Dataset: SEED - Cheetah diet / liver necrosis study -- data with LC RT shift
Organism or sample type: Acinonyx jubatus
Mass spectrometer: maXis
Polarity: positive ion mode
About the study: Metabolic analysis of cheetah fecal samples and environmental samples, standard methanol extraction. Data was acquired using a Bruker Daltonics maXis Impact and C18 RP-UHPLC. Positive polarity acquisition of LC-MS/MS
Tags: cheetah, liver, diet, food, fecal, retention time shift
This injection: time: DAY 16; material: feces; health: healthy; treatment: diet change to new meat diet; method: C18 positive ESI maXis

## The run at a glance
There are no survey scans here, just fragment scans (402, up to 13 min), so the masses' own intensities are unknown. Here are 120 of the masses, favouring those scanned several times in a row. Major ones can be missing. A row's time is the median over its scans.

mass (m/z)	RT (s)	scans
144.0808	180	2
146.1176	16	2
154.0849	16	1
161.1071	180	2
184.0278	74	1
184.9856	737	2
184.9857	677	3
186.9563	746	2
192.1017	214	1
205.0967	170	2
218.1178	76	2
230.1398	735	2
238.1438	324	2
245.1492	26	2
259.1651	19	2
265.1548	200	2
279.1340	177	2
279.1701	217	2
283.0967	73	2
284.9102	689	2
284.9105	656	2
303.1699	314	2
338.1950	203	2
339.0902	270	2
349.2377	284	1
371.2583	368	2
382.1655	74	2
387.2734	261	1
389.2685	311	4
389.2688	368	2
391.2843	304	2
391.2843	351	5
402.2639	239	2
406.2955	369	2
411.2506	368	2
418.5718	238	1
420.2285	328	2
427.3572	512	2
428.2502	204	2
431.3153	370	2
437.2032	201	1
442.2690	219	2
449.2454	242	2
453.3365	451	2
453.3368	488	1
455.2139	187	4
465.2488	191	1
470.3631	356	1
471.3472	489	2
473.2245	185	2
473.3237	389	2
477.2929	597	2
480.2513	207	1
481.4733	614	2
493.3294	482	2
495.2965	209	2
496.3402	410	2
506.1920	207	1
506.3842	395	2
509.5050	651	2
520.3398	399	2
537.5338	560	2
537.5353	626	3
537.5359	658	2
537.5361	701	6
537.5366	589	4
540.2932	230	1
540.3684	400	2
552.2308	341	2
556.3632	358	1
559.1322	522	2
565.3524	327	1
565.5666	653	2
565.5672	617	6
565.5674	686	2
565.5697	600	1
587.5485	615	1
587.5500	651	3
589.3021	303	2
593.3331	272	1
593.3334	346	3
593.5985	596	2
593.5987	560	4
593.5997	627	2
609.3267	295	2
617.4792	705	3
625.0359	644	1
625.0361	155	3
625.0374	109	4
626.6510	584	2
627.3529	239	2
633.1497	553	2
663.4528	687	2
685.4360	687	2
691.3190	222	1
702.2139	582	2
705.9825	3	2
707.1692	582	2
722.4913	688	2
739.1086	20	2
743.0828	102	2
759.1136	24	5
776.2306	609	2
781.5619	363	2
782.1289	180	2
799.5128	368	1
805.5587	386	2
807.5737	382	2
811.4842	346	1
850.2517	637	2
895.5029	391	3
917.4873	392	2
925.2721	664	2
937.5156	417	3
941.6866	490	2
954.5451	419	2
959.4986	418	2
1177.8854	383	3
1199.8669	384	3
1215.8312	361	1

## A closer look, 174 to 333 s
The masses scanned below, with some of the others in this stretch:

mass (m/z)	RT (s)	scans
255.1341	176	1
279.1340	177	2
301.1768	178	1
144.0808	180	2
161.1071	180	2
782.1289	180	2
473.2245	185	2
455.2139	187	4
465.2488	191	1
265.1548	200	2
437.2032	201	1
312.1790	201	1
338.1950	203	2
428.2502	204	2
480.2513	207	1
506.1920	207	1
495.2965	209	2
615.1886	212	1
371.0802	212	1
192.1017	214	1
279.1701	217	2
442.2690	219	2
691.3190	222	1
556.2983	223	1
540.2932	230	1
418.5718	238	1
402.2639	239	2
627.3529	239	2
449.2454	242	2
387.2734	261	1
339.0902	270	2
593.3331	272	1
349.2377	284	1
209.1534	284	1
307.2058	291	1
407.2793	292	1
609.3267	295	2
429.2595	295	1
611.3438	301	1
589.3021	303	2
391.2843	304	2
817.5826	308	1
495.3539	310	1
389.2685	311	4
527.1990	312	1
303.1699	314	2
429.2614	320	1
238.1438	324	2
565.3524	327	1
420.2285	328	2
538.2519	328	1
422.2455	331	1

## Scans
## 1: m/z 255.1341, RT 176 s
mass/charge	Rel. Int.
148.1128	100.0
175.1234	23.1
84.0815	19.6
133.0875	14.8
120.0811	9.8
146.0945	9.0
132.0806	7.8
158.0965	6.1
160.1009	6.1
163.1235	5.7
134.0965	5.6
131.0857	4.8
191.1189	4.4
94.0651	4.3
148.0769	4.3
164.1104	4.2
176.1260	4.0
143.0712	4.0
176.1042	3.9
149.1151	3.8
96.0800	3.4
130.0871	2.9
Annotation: C12H19N2O4+; most likely C12H18N2O4 as [M+H]+. No structure assigned. (p = 0.90).
Peak formulas, by exact mass: 84.0815 C5H10N+ loss of C7H9NO4; 94.0651 C6H8N+ loss of C6H11NO4; 120.0811 C8H10N+ loss of C4H9NO4; 131.0857 C10H11+ loss of C2H8N2O4; 132.0806 C9H10N+ loss of C3H9NO4; 134.0965 C9H12N+ loss of C3H7NO4; 148.1128 C10H14N+ loss of C2H5NO4; 158.0965 C11H12N+; 163.1235 C10H15N2+ loss of C2H4O4; 175.1234 C11H15N2+ loss of CH4O4; 191.1189 C11H15N2O+ loss of CH2O2 + H2O

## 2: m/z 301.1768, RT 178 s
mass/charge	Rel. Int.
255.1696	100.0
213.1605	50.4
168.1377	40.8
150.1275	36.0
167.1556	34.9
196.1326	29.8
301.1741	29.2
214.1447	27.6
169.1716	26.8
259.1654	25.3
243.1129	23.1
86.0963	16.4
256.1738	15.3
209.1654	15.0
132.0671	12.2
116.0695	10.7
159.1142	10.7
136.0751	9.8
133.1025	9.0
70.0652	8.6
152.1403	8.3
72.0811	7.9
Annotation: C14H25N2O5+; most likely C14H24N2O5 as [M+H]+. No structure assigned. (p = 0.93).
Peak formulas, by exact mass: 70.0652 C4H8N+; 72.0811 C4H10N+; 86.0963 C5H12N+; 136.0751 C8H10NO+ loss of C6H15NO4; 150.1275 C10H16N+ loss of C4H9NO5; 168.1377 C10H18NO+ loss of C4H7NO4; 196.1326 C11H18NO2+ loss of C3H7NO3; 209.1654 C12H21N2O+ loss of C2H4O4; 213.1605 C11H21N2O2+ loss of C3H4O3; 214.1447 C11H20NO3+ loss of C3H5NO2; 255.1696 C13H23N2O3+ loss of CH2O2; 259.1654 C12H23N2O4+ loss of C2H2O; 301.1741 C14H25N2O5+ (precursor)

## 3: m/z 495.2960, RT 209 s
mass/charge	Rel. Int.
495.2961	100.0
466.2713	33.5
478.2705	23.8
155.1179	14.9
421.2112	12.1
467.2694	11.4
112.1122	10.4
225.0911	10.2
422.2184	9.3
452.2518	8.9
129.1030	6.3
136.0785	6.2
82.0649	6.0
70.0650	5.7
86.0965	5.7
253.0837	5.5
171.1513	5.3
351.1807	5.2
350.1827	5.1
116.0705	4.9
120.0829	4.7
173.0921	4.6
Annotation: C28H39N4O4+; most likely C28H38N4O4 as [M+H]+. No structure assigned. (p = 0.90).
Peak formulas, by exact mass: 70.0650 C4H8N+; 82.0649 C5H8N+; 86.0965 C5H12N+; 112.1122 C7H14N+; 116.0705 C5H10NO2+; 129.1030 C6H13N2O+; 155.1179 C8H15N2O+; 173.0921 C7H13N2O3+; 225.0911 C15H13O2+; 253.0837 C14H11N3O2+•; 351.1807 C20H23N4O2+ loss of C8H16O2; 421.2112 C25H29N2O4+ loss of C3H10N2; 466.2713 C27H36N3O4+ loss of CH3N; 478.2705 C28H36N3O4+ loss of NH3; 495.2961 C28H39N4O4+ (precursor)
Chance of each structure for C28H38N4O4 [M+H]+: O=C1CC2NCCCNCCCCN(CCCN1)C(=O)CCc1ccc(O)c(c1)Oc1ccc2cc1 (in silico) 0.14; O=C1CC2NCCCNCCCCN(CCCN1)C(=O)C(Cc1ccc(O)cc1)c1cc2ccc1O (in silico) 0.03; other 0.83

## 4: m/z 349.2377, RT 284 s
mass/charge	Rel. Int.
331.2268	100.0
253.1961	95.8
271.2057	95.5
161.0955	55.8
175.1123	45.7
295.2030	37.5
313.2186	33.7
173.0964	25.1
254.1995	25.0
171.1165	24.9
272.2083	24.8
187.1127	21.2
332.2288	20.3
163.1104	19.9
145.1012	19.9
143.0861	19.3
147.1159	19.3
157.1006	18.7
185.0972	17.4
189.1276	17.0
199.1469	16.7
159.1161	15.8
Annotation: [M+H]+ of C21H32O4; best candidate, uncertain: Alfadolone, CC12CC(=O)C3C(CCC4CC(O)CCC43C)C1CCC2C(=O)CO. (p = 0.51).
Peak formulas, by exact mass: 143.0861 C11H11+; 145.1012 C11H13+; 147.1159 C11H15+; 157.1006 C12H13+ loss of C9H20O4; 159.1161 C12H15+ loss of C9H18O4; 161.0955 C11H13O+ loss of C10H20O3; 171.1165 C13H15+ loss of C8H18O4; 173.0964 C12H13O+ loss of C9H20O3; 175.1123 C12H15O+ loss of C9H18O3; 187.1127 C13H15O+ loss of C8H18O3; 189.1276 C13H17O+ loss of C8H16O3; 253.1961 C19H25+; 271.2057 C19H27O+ loss of C2H6O3; 331.2268 C21H31O3+ loss of H2O
Chance of each structure for C21H32O4 [M+H]+: Alfadolone, CC12CC(=O)C3C(CCC4CC(O)CCC43C)C1CCC2C(=O)CO 0.51; CC(=O)C1(O)CCC2C3CCC4CC(O)CCC4(C)C3C(=O)CC21C 0.19; CC12CCC3C(CCC4=CC(=O)CC(O)C43C)C1CCC2C(O)CO 0.05; CC(=O)C1CCC2C3CCC4CC(O)C(O)CC4(C)C3C(=O)CC12C 0.03; other 0.22

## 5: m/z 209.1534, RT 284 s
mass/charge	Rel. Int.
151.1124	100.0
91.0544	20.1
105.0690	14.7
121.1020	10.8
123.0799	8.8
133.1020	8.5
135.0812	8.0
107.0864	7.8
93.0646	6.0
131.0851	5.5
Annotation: The ion is C13H21O2+. (p = 0.99).
Peak formulas, by exact mass: 91.0544 C7H7+ loss of C6H14O2; 105.0690 C8H9+ loss of C5H12O2; 107.0864 C8H11+ loss of C5H10O2; 121.1020 C9H13+ loss of C4H8O2; 123.0799 C8H11O+ loss of C5H10O; 131.0851 C10H11+; 133.1020 C10H13+ loss of C3H8O2; 135.0812 C9H11O+ loss of C4H10O; 151.1124 C10H15O+ loss of C3H6O

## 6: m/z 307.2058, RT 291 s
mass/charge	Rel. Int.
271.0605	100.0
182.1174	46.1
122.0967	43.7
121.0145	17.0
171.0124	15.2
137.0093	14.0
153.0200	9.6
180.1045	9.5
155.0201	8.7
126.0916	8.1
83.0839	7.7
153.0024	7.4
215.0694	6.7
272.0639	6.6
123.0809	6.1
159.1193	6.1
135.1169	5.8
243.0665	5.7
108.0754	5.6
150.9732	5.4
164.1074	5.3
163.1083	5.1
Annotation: Fragments with one fitting formula: 163.1083 C6H15N2O3+, 135.1169 C10H15+, 123.0809 C8H11O+. Formula: undetermined. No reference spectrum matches.

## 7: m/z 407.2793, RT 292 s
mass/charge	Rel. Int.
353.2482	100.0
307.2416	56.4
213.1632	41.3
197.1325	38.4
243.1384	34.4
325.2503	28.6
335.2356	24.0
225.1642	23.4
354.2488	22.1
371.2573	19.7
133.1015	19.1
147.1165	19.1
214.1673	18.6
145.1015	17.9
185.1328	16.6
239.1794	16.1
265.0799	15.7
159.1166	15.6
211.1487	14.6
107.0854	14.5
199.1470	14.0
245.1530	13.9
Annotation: [M+H]+ of C24H38O5, probably 3-alpha-7-beta-12-keto, CC(CCC(=O)O)C1CCC2C3C(O)CC4CC(O)CCC4(C)C3CC(=O)C12C. (p = 0.78).
Peak formulas, by exact mass: 107.0854 C8H11+; 133.1015 C10H13+; 145.1015 C11H13+; 147.1165 C11H15+; 159.1166 C12H15+; 185.1328 C14H17+; 197.1325 C15H17+; 211.1487 C16H19+; 213.1632 C16H21+ loss of C8H18O5; 245.1530 C16H21O2+ loss of C8H18O3; 307.2416 C23H31+; 353.2482 C24H33O2+ loss of 3 H2O; 371.2573 C24H35O3+ loss of 2 H2O
Chance of each structure for C24H38O5 [M+H]+: 3-alpha-7-beta-12-keto, CC(CCC(=O)O)C1CCC2C3C(O)CC4CC(O)CCC4(C)C3CC(=O)C12C 0.78; CC(CCC(=O)O)C1CC(=O)C2C3CCC4CC(O)CCC4(C)C3CC(O)C12C 0.03; other 0.19

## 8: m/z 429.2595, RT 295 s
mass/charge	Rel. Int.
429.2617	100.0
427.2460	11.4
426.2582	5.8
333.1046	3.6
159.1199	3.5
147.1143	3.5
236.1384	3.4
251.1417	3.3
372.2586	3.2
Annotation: Ion formula probably C24H38NaO5+. A better scan would help confirm this.

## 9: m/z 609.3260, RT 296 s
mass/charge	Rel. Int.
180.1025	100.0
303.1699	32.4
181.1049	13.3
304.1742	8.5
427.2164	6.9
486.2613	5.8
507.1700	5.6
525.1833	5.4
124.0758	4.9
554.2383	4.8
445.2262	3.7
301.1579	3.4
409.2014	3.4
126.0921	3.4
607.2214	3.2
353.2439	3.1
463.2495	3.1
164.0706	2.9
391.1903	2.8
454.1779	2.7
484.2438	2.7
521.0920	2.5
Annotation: C33H45N4O7+; most likely C33H44N4O7 as [M+H]+. No structure assigned. (p = 0.84).
Peak formulas, by exact mass: 124.0758 C7H10NO+; 180.1025 C10H14NO2+; 303.1699 C17H23N2O3+

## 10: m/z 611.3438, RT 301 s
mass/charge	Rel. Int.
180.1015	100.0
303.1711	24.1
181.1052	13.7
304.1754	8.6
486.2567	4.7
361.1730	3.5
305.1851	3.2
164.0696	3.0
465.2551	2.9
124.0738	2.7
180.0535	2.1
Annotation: C33H47N4O7+; most likely C33H46N4O7 as [M+H]+. No structure assigned. (p = 0.85). Likely class: Tetrapyrroles and derivatives.
Peak formulas, by exact mass: 180.1015 C10H14NO2+; 303.1711 C17H23N2O3+

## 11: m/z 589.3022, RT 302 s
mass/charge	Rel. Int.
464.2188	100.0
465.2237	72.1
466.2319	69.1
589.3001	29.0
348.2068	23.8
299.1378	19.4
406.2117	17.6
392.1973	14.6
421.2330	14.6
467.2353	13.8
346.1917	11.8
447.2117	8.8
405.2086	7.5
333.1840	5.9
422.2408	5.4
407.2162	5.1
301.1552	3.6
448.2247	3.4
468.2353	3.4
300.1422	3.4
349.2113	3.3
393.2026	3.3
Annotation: C33H41N4O6+; most likely C33H40N4O6 as [M+H]+. No structure assigned. (p = 0.87).
Peak formulas, by exact mass: 346.1917 C22H24N3O+; 348.2068 C22H26N3O+; 392.1973 C23H26N3O3+ loss of C10H15NO3; 406.2117 C24H28N3O3+ loss of C9H13NO3; 421.2330 C22H33N2O6+ loss of C11H8N2; 464.2188 C26H30N3O5+ loss of C7H11NO; 589.3001 C33H41N4O6+ (precursor)
Chance of each structure for C33H40N4O6 [M+H]+: CC=C1C(=CC2=NC(=Cc3[nH]c(CC4NC(=O)C(CC)=C4C)c(C)c3CCC(=O)O)C(CCC(=O)O)=C2C)NC(=O)C1C (in silico) 0.13; other 0.87

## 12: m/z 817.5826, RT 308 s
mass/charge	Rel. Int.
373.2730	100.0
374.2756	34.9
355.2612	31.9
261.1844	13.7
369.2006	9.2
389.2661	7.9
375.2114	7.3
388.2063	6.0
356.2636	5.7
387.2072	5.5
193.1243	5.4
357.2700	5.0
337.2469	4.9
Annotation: The ion is C48H81O10+. A better scan would help confirm this. (p = 0.98).
Peak formulas, by exact mass: 261.1844 C17H25O2+; 373.2730 C24H37O3+; 375.2114 C29H27+

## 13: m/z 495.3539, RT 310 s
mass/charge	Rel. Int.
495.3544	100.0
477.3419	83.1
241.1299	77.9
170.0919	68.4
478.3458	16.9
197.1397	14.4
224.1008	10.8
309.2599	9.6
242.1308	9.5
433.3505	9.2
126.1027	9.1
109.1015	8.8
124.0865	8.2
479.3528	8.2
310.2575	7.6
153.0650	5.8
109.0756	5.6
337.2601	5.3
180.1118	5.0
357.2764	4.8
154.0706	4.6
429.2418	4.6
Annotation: C26H47N4O5+; most likely C26H46N4O5 as [M+H]+. No structure assigned. (p = 0.96).
Peak formulas, by exact mass: 109.0756 C6H9N2+; 109.1015 C8H13+; 124.0865 C6H10N3+; 126.1027 C6H12N3+; 153.0650 C7H9N2O2+; 154.0706 C4H12NO5+; 170.0919 C7H12N3O2+; 197.1397 C9H17N4O+; 241.1299 C10H17N4O3+; 337.2601 C18H33N4O2+ loss of C8H14O3; 495.3544 C26H47N4O5+ (precursor)
Chance of each structure for C26H46N4O5 [M+H]+: CCCCCCCCCCCCCC(O)CC(=O)NCCC(=O)NC(Cc1cncn1C)C(=O)O (in silico) 0.06; Cn1cncc1CC(NC(=O)CCNC(=O)CCCCCCCCCCCCCCCO)C(=O)O (in silico) 0.04; other 0.90

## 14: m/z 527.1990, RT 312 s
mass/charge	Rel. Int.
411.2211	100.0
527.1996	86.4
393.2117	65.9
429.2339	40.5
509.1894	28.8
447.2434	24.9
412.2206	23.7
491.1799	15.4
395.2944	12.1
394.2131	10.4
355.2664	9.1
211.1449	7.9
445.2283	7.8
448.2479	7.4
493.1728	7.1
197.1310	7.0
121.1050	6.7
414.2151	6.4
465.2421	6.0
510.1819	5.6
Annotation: Mass differences fit H2O to 509.1894, SO3 to 447.2434. Formula: undetermined. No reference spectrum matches.

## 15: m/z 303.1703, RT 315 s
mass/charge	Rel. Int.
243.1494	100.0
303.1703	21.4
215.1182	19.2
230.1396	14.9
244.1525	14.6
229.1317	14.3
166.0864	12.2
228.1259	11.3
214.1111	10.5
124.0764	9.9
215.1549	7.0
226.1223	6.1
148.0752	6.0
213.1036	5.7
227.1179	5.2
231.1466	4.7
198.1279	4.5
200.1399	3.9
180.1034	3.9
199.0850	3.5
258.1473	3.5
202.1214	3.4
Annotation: Tentatively CCC1=C(C)C(=O)NC1=Cc1[nH]c(C)c(CCC(=O)O)c1C or a related isomer (C17H22N2O3, [M+H]+). (p = 0.51).
Peak formulas, by exact mass: 124.0764 C7H10NO+ loss of C10H13NO2; 148.0752 C9H10NO+ loss of C8H13NO2; 166.0864 C9H12NO2+ loss of C8H11NO; 198.1279 C14H16N+ loss of C3H7NO3; 214.1111 C13H14N2O+•; 215.1182 C13H15N2O+ loss of C4H8O2; 215.1549 C14H19N2+ loss of C3H4O3; 226.1223 C15H16NO+ loss of C2H7NO2; 227.1179 C14H15N2O+ loss of C3H8O2; 228.1259 C14H16N2O+•; 243.1494 C15H19N2O+ loss of C2H4O2; 303.1703 C17H23N2O3+ (precursor)
Chance of each structure for C17H22N2O3 [M+H]+: CCC1=C(C)C(=O)NC1=Cc1[nH]c(C)c(CCC(=O)O)c1C 0.20; CCC1=C(CC)C(=Cc2[nH]cc(CCC(=O)O)c2C)NC1=O 0.04; CCC1=C(C)C(=O)NC1=Cc1cc(C)c(CCCC(=O)O)[nH]1 0.03; other 0.73

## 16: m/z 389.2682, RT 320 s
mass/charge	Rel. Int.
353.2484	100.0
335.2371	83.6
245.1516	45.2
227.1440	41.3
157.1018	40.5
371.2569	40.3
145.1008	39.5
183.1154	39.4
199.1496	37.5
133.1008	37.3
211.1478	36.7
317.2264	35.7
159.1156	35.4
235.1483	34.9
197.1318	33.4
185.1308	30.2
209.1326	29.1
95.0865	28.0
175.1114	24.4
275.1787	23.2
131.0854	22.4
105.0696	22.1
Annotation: C24H37O4+; most likely C24H40O6 as [M+H-2H2O]+. No structure assigned. (p = 0.81).
Peak formulas, by exact mass: 95.0865 C7H11+; 105.0696 C8H9+; 131.0854 C10H11+; 133.1008 C10H13+; 145.1008 C11H13+; 157.1018 C12H13+; 175.1114 C12H15O+; 197.1318 C15H17+ loss of C9H20O4; 209.1326 C16H17+; 211.1478 C16H19+ loss of C8H18O4; 227.1440 C16H19O+ loss of C8H18O3; 275.1787 C21H23+; 317.2264 C24H29+; 335.2371 C24H31O+ loss of 3 H2O; 353.2484 C24H33O2+ loss of 2 H2O
Chance of each structure: 3beta,7alpha,12alpha-Trihydroxychol-5-en-24-oic Acid, CC(CCC(=O)O)C1CCC2C3C(O)C=C4CC(O)CCC4(C)C3CC(O)C12C as [M+H-H2O]+ 0.11; CC(CCC(=O)O)C1CCC2C3C(O)C(O)C4CC(O)CCC4(C)C3CC(O)C12C as [M+H-2H2O]+ 0.05; CC(CCC(=O)O)C1CCC2C3C(=O)C(O)C4CC(O)CCC4(C)C3CCC12C as [M+H-H2O]+ 0.04; other 0.80

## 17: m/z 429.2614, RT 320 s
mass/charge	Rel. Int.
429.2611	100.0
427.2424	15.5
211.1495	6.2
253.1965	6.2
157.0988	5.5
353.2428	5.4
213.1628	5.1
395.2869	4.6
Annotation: Ion formula probably C24H38NaO5+.

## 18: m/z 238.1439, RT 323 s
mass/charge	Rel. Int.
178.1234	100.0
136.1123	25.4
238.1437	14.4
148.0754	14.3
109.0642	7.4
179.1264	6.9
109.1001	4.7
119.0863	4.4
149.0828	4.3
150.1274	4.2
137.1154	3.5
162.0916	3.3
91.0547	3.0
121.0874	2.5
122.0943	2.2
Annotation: C13H20NO3+; most likely C13H19NO3 as [M+H]+. No structure assigned. (p = 0.85).
Peak formulas, by exact mass: 109.0642 C7H9O+ loss of C6H11NO2; 119.0863 C9H11+ loss of C4H9NO3; 136.1123 C9H14N+ loss of C4H6O3; 148.0754 C9H10NO+ loss of C4H10O2; 150.1274 C10H16N+ loss of C3H4O3; 178.1234 C11H16NO+ loss of C2H4O2; 238.1437 C13H20NO3+ (precursor)

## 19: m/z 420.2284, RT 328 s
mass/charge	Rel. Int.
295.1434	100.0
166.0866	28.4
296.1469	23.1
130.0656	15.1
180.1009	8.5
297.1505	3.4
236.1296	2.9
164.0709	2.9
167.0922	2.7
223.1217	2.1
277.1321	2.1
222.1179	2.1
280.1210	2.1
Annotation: Ion formula probably C25H30N3O3+. (p = 0.61).
Peak formulas, by exact mass: 130.0656 C9H8N+; 166.0866 C9H12NO2+; 295.1434 C18H19N2O2+ loss of C7H11NO

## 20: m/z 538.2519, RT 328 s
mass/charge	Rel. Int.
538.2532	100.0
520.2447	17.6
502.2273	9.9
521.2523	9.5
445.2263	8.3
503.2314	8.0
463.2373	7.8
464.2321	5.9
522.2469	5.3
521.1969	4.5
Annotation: Ion formula probably C30H34F2N3O4+. A better scan would help confirm this.

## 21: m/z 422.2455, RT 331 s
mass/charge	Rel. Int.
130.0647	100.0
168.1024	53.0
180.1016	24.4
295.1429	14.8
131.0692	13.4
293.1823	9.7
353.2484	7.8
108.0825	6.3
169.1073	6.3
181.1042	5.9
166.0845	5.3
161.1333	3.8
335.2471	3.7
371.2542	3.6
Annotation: C25H32N3O3+; most likely C25H31N3O3 as [M+H]+. No structure assigned. (p = 0.88).
Peak formulas, by exact mass: 130.0647 C9H8N+; 168.1024 C9H14NO2+; 180.1016 C10H14NO2+

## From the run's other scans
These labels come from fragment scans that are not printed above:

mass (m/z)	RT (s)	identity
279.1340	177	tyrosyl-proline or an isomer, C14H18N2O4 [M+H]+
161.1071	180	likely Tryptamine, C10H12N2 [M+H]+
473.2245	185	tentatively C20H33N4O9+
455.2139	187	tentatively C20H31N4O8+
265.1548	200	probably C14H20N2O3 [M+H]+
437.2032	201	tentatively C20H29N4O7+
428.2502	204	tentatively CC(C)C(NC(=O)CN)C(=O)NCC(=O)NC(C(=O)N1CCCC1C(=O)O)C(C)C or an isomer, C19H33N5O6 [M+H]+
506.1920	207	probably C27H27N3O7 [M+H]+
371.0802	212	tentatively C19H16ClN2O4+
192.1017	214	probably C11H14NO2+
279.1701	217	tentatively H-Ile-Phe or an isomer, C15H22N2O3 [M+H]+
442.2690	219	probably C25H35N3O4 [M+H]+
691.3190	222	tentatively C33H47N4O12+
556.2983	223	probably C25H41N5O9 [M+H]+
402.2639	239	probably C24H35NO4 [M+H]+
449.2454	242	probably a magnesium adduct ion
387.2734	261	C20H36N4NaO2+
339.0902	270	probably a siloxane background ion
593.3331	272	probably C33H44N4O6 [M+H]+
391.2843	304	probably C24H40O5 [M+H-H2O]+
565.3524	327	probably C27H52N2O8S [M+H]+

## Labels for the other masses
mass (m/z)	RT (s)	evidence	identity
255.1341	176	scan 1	probably C12H18N2O4 [M+H]+
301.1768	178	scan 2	probably C14H24N2O5 [M+H]+
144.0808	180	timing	probably [M+H-NH3]+ of the molecule that gives 161.1071 (likely Tryptamine)
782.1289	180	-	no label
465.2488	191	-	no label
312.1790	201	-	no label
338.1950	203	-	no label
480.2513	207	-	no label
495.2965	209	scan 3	probably C28H38N4O4 [M+H]+
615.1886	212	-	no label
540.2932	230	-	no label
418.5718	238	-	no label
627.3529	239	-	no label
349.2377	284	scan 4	tentatively Alfadolone, C21H32O4 [M+H]+
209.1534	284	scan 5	C13H21O2+
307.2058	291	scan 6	no label
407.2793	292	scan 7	likely 3-alpha-7-beta-12-keto, C24H38O5 [M+H]+
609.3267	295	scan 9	probably C33H44N4O7 [M+H]+
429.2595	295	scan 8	tentatively C24H38NaO5+
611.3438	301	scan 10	probably C33H46N4O7 [M+H]+
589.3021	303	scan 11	probably C33H40N4O6 [M+H]+
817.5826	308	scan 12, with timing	probably [2M+H]+ of the molecule that gives 391.2843 (C24H40O5)
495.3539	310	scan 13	probably C26H46N4O5 [M+H]+
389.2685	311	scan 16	probably C24H40O6 [M+H-2H2O]+
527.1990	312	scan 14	no label
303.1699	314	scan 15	tentatively CCC1=C(C)C(=O)NC1=Cc1[nH]c(C)c(CCC(=O)O)c1C or an isomer, C17H22N2O3 [M+H]+
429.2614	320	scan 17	tentatively C24H38NaO5+
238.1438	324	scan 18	probably C13H19NO3 [M+H]+
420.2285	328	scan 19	tentatively C25H30N3O3+
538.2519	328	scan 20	tentatively C30H34F2N3O4+
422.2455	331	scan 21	probably C25H31N3O3 [M+H]+

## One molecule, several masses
- At 180 s, 2 masses probably come from one molecule, likely Tryptamine (C10H12N2): 161.1071 [M+H]+ and 144.0808 [M+H-NH3]+.
- At 304 s, 2 masses probably come from one molecule, C24H40O5: 391.2843 [M+H-H2O]+ and 817.5826 [2M+H]+.